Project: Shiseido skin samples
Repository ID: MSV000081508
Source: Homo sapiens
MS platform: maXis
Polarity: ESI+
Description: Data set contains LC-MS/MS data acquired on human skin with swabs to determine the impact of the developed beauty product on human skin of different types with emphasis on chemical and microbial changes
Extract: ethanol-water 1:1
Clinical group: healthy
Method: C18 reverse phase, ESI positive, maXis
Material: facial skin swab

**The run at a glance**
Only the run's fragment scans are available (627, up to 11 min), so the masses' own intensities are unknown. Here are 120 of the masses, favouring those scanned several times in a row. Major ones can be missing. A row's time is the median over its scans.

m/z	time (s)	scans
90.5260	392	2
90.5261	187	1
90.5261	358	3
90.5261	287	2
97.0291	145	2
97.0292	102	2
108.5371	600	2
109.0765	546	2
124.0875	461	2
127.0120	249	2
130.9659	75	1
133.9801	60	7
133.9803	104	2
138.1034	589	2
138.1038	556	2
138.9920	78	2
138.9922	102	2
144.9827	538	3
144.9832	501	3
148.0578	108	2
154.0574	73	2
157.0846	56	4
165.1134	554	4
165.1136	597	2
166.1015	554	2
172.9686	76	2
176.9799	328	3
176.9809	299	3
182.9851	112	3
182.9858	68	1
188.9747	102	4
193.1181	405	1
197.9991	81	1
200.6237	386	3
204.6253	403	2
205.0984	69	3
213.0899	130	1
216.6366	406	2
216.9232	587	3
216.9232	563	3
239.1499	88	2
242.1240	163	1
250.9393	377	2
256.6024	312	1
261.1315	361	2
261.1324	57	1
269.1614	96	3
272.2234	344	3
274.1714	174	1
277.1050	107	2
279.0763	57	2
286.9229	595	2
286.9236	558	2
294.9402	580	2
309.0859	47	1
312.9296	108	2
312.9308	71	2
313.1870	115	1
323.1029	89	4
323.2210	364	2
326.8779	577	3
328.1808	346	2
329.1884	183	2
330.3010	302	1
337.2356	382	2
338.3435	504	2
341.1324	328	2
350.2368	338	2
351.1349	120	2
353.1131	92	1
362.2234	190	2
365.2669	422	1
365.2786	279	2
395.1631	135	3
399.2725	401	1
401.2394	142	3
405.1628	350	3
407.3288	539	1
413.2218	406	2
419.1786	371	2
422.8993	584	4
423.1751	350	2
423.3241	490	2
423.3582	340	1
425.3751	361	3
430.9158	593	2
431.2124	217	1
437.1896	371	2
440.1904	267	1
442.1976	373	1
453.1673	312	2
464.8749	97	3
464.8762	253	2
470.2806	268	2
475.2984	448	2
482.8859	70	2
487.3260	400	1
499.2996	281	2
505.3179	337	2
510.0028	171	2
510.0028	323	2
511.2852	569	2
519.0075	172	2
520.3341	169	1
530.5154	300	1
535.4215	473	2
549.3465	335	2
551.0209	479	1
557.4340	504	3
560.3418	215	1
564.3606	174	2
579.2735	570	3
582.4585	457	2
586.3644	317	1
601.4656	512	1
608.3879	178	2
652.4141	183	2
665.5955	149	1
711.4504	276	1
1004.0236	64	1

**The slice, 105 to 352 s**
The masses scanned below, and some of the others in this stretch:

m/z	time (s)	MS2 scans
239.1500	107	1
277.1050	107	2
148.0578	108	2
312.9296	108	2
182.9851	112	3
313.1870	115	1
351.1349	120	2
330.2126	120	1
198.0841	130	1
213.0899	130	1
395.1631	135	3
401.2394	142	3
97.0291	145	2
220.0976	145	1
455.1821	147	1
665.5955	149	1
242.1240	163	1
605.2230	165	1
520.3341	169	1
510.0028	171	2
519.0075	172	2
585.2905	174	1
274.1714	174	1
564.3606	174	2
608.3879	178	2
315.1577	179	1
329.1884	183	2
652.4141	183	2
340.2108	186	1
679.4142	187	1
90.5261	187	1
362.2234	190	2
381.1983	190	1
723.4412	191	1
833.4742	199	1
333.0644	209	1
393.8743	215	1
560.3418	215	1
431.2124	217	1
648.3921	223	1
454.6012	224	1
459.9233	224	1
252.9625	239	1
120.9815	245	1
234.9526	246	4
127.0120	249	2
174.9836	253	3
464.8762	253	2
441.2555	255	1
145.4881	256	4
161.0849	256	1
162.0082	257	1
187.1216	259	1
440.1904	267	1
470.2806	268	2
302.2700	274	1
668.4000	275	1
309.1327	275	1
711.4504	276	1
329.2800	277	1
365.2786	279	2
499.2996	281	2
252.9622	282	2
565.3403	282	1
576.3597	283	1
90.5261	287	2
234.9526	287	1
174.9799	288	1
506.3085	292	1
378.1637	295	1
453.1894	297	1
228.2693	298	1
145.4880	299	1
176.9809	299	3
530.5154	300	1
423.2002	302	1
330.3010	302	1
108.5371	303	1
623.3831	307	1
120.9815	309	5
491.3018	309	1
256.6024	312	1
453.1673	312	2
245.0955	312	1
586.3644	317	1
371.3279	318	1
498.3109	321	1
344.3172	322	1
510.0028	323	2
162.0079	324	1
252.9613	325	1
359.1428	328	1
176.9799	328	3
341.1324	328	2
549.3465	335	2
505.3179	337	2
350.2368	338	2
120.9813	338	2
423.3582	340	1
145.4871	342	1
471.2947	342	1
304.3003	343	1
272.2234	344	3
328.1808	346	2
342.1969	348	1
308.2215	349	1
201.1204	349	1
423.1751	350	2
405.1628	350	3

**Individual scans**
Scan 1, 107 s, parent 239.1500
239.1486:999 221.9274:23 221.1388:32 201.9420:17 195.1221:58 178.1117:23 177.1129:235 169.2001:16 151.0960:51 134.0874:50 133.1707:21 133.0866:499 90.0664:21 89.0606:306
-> Peaks explained: 177.1129 C8H17O4+, 133.0866 C6H13O3+, 89.0606 C4H9O2+. pentaethylene glycol, OCCOCCOCCOCCOCCO; C10H22O6, [M+H]+. No standard was run. Estimated probability 0.92.
Possible structures for C10H22O6 [M+H]+ (probability): pentaethylene glycol, OCCOCCOCCOCCOCCO, p=0.92; something else, p=0.08

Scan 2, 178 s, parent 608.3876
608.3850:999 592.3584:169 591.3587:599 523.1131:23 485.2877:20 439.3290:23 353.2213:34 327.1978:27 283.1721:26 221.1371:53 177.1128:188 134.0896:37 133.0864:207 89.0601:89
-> Peaks explained: 592.3584 C25H54NO14+, 591.3587 C26H55O14+, 221.1371 C10H21O5+, 177.1128 C8H17O4+, 133.0864 C6H13O3+, 89.0601 C4H9O2+. Ion formula C26H58NO14+; adduct and structure open. Estimated probability 1.00. Likely class: Organooxygen compounds.

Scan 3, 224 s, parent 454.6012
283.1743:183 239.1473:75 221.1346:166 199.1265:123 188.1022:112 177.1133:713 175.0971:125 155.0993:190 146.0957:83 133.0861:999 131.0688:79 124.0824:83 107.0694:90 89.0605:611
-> No confident formula. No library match.

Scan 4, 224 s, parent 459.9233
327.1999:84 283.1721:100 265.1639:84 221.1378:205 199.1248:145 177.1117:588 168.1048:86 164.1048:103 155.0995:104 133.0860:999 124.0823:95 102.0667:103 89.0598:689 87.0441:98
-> No confident formula. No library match.

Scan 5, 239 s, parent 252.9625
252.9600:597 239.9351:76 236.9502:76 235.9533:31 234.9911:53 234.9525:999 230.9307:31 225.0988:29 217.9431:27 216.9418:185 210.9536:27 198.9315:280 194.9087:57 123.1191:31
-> Likely inorganic or metal-containing ion. Estimated probability 0.80.

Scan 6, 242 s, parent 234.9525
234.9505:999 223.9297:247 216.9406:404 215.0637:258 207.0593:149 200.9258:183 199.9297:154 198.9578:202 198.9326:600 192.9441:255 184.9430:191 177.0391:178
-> Likely inorganic or metal-containing ion. A better scan would help confirm this. Estimated probability 0.77.

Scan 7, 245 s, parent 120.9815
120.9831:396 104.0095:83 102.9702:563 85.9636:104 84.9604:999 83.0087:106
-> Likely inorganic or metal-containing ion. A better scan would help confirm this. Estimated probability 0.73.

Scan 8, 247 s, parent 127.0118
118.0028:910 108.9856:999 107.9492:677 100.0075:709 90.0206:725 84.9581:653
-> Likely inorganic or metal-containing ion. A better scan would help confirm this. Estimated probability 0.65.

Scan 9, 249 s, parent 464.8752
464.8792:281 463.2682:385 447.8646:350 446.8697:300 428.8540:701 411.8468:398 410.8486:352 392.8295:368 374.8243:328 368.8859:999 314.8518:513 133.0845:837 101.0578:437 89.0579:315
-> Neutral losses: 2 H2O to 428.8540. No confident formula. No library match.

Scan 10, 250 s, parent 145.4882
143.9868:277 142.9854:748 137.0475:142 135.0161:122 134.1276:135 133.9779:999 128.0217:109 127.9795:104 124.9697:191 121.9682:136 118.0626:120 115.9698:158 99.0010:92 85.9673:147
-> Likely inorganic or metal-containing ion. Estimated probability 0.80.

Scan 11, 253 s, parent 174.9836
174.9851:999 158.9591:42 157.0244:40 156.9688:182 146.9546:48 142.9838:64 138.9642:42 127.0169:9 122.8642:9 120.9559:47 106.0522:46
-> Likely inorganic or metal-containing ion. A better scan would help confirm this. Estimated probability 0.78.

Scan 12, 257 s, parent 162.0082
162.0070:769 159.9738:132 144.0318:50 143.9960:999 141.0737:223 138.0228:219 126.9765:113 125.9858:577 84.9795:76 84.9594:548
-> Likely inorganic or metal-containing ion. Estimated probability 0.80.

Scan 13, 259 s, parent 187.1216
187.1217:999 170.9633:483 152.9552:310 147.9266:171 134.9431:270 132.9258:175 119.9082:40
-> Ion formula C10H16N2Na+; adduct and structure open. This ion alone may not settle the call. Much of the strong signal is not assigned to this ion.

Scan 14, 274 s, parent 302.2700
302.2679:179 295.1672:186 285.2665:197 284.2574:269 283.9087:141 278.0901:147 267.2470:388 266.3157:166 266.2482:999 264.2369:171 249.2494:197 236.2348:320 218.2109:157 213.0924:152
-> Neutral losses: H2O to 284.2574, 2 H2O to 266.2482. Fragment formulas: 284.2574 C17H34NO2+, 266.2482 C17H32NO+, 236.2348 C16H30N+, 218.2109 C12H28NO2+. Best ion formula, uncertain: C17H36NO3+. Much of the strong signal is not assigned to this ion.

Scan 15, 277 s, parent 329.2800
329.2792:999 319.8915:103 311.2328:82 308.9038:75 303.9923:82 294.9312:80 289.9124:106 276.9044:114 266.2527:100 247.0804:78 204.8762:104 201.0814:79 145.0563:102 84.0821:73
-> Best ion formula, uncertain: C18H37N2O3+. A better scan would help confirm this.

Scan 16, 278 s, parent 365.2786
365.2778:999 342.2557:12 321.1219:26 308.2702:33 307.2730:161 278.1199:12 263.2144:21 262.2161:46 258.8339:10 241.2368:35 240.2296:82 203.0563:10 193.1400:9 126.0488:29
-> Fragments: 263.2144 C16H27N2O+, 240.2296 C15H30NO+. [M+Na]+ of C19H38N2O3: Lauramidopropyl betaine, CCCCCCCCCCCC(=O)NCCC[N+](C)(C)CC(=O)[O-], or an isomer much like it. Estimated probability 0.93.

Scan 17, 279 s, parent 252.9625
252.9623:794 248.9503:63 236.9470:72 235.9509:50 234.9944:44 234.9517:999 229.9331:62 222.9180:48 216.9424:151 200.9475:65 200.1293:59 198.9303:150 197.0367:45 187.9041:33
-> Likely inorganic or metal-containing ion. Estimated probability 0.80.

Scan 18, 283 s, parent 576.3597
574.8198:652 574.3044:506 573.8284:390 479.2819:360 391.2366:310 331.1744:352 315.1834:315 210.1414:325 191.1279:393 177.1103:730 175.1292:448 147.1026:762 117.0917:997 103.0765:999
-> Ion formula C25H54NO13+; adduct and structure open. A better scan would help confirm this. Estimated probability 0.92.

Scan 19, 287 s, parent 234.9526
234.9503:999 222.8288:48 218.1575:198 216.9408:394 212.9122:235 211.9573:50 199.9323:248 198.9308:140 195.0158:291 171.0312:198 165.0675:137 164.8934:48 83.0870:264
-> Neutral losses: H2O to 216.9408, 2 H2O to 198.9308. No confident formula. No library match.

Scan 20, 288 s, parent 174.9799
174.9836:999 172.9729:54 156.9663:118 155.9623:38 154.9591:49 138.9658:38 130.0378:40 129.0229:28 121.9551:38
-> Likely inorganic or metal-containing ion. A better scan would help confirm this. Estimated probability 0.77.

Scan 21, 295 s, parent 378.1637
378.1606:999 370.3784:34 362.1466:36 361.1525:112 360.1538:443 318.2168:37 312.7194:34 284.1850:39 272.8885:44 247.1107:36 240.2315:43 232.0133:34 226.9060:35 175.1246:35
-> Neutral losses: H2O to 360.1538. Assigned product ions: 360.1538 C21H24ClFNO+, 247.1107 C15H16FO2+, 175.1246 C10H20Cl+. [M+H]+ of C21H25ClFNO2; best candidate, uncertain: Reduced haloperidol, OC(CCCN1CCC(O)(c2ccc(Cl)cc2)CC1)c1ccc(F)cc1. Estimated probability 0.58.
Possible structures for C21H25ClFNO2 [M+H]+ (probability): Reduced haloperidol, OC(CCCN1CCC(O)(c2ccc(Cl)cc2)CC1)c1ccc(F)cc1, p=0.58; something else, p=0.42

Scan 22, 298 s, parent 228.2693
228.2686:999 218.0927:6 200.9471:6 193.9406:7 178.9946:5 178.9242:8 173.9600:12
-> Best ion formula, uncertain: C15H34N+. A better scan would help confirm this.

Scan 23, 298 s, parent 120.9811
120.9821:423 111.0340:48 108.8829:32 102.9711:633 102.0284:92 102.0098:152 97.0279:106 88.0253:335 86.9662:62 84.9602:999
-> Likely inorganic or metal-containing ion. A better scan would help confirm this. Estimated probability 0.71.

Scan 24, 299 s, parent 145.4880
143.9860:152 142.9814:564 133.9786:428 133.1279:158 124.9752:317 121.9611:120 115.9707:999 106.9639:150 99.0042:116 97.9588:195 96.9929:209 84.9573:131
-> Likely inorganic or metal-containing ion. Estimated probability 0.80.

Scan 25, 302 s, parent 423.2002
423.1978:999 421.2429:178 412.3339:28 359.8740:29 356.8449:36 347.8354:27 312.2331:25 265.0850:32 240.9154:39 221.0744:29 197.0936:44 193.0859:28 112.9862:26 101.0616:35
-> No confident formula. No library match.

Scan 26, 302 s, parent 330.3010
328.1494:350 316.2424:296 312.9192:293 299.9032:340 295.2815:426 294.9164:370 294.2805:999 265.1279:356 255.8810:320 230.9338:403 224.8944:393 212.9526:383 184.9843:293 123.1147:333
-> Neutral losses: 2 H2O to 294.2805. Best ion formula, uncertain: C19H40NO3+. Much of the strong signal is not assigned to this ion.

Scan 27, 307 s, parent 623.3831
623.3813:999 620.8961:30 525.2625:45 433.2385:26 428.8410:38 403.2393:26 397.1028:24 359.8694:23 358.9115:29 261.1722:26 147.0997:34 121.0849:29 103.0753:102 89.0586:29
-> No confident formula. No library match.

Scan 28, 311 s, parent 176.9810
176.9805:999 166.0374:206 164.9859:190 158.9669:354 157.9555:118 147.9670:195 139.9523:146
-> Likely inorganic or metal-containing ion. A better scan would help confirm this. Estimated probability 0.75.

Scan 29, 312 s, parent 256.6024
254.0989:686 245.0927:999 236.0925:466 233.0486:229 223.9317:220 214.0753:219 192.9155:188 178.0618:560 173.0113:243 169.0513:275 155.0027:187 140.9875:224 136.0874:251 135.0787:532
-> No confident formula. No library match.

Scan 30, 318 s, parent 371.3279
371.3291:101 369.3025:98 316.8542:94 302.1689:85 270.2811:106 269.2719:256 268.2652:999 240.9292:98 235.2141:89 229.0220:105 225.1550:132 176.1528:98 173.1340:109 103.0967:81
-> Ion formula C21H43N2O3+; adduct and structure open. A better scan would help confirm this. Estimated probability 0.94.

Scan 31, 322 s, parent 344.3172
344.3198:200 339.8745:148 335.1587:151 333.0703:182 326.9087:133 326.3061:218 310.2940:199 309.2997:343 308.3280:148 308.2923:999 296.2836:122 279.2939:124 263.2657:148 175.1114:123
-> Neutral losses: H2O to 326.3061. Peaks explained: 326.3061 C20H40NO2+, 308.2923 C20H38NO+. Ion formula C20H42NO3+; adduct and structure open.

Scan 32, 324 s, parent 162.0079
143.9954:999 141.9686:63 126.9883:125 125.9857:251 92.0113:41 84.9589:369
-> Likely inorganic or metal-containing ion. Estimated probability 0.80.

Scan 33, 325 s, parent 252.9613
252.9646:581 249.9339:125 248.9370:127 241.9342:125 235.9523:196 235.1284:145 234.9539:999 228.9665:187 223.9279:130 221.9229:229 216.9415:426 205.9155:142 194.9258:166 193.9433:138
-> Likely inorganic or metal-containing ion. A better scan would help confirm this. Estimated probability 0.76.

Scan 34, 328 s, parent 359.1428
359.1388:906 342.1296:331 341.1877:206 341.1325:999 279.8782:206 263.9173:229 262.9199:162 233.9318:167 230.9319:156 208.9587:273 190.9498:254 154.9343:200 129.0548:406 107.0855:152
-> Neutral losses: H2O to 341.1325. No confident formula. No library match.

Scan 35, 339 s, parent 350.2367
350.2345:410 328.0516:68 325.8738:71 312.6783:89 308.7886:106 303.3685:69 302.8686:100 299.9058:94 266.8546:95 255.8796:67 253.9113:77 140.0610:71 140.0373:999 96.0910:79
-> [M+H]+ of C17H35NO4S; a weak lead is 2-[methyl(tetradecanoyl)amino]ethanesulfonic acid, CCCCCCCCCCCCCC(=O)N(C)CCS(=O)(=O)O or something close to it. A better scan would help confirm this. Estimated probability 0.68.

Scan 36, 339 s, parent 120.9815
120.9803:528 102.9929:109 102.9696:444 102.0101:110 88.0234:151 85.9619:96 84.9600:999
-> Likely calcium adduct ion: CaCH5O4+. A better scan would help confirm this. Estimated probability 0.81.

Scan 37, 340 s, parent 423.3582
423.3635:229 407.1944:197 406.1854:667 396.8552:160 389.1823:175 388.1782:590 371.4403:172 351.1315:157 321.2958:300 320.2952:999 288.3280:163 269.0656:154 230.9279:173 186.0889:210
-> Best ion formula, uncertain: C25H47N2O3+. A better scan would help confirm this. Much of the strong signal is not assigned to this ion.

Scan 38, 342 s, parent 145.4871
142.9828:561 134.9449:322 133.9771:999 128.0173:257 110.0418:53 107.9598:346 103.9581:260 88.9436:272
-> Likely inorganic or metal-containing ion. A better scan would help confirm this. Estimated probability 0.73.

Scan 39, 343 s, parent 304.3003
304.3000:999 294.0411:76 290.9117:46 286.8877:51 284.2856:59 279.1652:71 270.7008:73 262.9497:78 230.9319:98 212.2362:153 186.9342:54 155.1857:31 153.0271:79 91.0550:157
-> Peaks explained: 212.2362 C14H30N+, 91.0550 C7H7+. Ion formula C21H38N+; adduct and structure open.

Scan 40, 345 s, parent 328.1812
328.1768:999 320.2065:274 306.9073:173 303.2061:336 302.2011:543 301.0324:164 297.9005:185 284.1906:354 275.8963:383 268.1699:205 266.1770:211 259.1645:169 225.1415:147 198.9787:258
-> Neutral losses: CO2 to 284.1906. No confident formula. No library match.

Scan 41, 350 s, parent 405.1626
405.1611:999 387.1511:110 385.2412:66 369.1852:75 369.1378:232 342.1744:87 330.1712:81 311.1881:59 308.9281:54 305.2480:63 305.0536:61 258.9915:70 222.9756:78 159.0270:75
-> Fragments: 387.1511 C21H24FN2O2S+, 330.1712 C20H25FNS+. Precursor ion composition C21H26FN2O3S+; no structure assigned.

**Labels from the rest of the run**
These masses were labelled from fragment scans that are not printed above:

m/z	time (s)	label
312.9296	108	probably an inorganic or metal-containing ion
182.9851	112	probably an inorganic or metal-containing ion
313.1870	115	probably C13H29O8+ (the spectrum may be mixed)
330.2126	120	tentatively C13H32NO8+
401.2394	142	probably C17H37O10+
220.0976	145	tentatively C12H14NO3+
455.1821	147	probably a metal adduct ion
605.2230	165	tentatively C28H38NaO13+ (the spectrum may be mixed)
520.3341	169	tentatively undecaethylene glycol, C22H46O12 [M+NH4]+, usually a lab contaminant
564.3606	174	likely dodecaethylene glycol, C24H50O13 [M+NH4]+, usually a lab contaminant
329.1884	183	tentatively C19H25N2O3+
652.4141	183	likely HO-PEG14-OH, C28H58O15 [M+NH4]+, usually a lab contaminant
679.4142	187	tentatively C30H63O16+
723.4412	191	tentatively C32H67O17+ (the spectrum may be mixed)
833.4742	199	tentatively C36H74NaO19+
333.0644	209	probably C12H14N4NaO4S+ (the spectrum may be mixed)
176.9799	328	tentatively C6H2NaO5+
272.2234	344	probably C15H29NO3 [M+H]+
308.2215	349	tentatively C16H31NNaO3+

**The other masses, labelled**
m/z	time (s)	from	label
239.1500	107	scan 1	pentaethylene glycol, C10H22O6 [M+H]+, usually a lab contaminant
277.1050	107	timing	probably [M+K]+ of the molecule that gives 239.1500 (pentaethylene glycol), usually a lab contaminant
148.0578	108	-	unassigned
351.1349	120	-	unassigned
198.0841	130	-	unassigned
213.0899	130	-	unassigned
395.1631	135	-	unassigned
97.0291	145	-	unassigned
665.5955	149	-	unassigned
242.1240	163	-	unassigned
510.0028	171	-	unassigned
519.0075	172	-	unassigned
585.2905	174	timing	probably [M+K]+ of the molecule that gives 564.3606 (likely dodecaethylene glycol), usually a lab contaminant
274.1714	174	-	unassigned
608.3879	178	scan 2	C26H58NO14+
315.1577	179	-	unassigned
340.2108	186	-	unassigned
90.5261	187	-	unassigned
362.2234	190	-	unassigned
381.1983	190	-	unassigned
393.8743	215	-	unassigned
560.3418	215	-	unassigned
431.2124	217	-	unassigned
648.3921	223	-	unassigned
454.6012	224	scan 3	unassigned
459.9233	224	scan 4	unassigned
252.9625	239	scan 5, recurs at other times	probably an inorganic or metal-containing ion (perhaps background, or a peak's tail)
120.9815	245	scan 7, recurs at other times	probably an inorganic or metal-containing ion (perhaps background, or a peak's tail)
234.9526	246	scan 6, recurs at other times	probably an inorganic or metal-containing ion (perhaps background, or a peak's tail)
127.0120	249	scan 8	probably an inorganic or metal-containing ion
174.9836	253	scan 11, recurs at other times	probably an inorganic or metal-containing ion (perhaps background, or a peak's tail)
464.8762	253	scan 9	unassigned
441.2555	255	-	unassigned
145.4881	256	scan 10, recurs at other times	probably an inorganic or metal-containing ion (perhaps background, or a peak's tail)
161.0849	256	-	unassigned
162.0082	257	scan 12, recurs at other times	probably an inorganic or metal-containing ion (perhaps background, or a peak's tail)
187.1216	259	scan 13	probably C10H16N2Na+ (the spectrum may be mixed)
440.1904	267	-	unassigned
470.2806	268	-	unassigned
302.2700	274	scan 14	tentatively C17H36NO3+ (the spectrum may be mixed)
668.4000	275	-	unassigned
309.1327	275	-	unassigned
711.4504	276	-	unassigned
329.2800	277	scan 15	tentatively C18H37N2O3+
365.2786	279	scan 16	Lauramidopropyl betaine or an isomer, C19H38N2O3 [M+Na]+, usually a lab contaminant
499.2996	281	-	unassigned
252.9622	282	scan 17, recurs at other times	probably an inorganic or metal-containing ion (perhaps background, or a peak's tail)
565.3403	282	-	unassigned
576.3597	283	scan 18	probably C25H54NO13+
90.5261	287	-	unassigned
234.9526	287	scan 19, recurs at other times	unassigned (perhaps background, or a peak's tail)
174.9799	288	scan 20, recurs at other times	probably an inorganic or metal-containing ion (perhaps background, or a peak's tail)
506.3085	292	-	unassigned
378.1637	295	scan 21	tentatively Reduced haloperidol, C21H25ClFNO2 [M+H]+
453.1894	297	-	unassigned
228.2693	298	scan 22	tentatively C15H34N+
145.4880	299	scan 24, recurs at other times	probably an inorganic or metal-containing ion (perhaps background, or a peak's tail)
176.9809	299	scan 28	probably an inorganic or metal-containing ion
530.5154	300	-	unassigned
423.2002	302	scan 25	unassigned
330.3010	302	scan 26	tentatively C19H40NO3+ (the spectrum may be mixed)
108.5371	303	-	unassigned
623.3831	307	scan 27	unassigned
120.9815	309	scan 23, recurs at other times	probably an inorganic or metal-containing ion (perhaps background, or a peak's tail)
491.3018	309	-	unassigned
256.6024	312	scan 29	unassigned
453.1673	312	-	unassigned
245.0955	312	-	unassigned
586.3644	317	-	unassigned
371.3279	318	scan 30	probably C21H43N2O3+
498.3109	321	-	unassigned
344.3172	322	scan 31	probably C20H42NO3+
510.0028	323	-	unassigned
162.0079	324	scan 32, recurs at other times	probably an inorganic or metal-containing ion (perhaps background, or a peak's tail)
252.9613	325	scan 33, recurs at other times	probably an inorganic or metal-containing ion (perhaps background, or a peak's tail)
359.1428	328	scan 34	unassigned
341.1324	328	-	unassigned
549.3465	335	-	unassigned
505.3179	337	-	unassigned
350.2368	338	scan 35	tentatively 2-[methyl(tetradecanoyl)amino]ethanesulfonic acid or an isomer, C17H35NO4S [M+H]+
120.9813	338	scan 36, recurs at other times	probably a calcium adduct ion (perhaps background, or a peak's tail)
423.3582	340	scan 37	tentatively C25H47N2O3+ (the spectrum may be mixed)
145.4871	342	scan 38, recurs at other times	probably an inorganic or metal-containing ion (perhaps background, or a peak's tail)
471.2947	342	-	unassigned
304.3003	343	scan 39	probably C21H38N+
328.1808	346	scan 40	unassigned
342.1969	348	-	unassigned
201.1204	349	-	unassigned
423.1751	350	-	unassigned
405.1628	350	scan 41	C21H26FN2O3S+

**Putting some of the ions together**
- At 107 s, 2 masses probably come from one molecule, pentaethylene glycol (C10H22O6), usually a lab contaminant: 239.1500 [M+H]+ and 277.1050 [M+K]+.
- At 174 s, 2 masses probably come from one molecule, likely dodecaethylene glycol (C24H50O13), usually a lab contaminant: 564.3606 [M+NH4]+ and 585.2905 [M+K]+.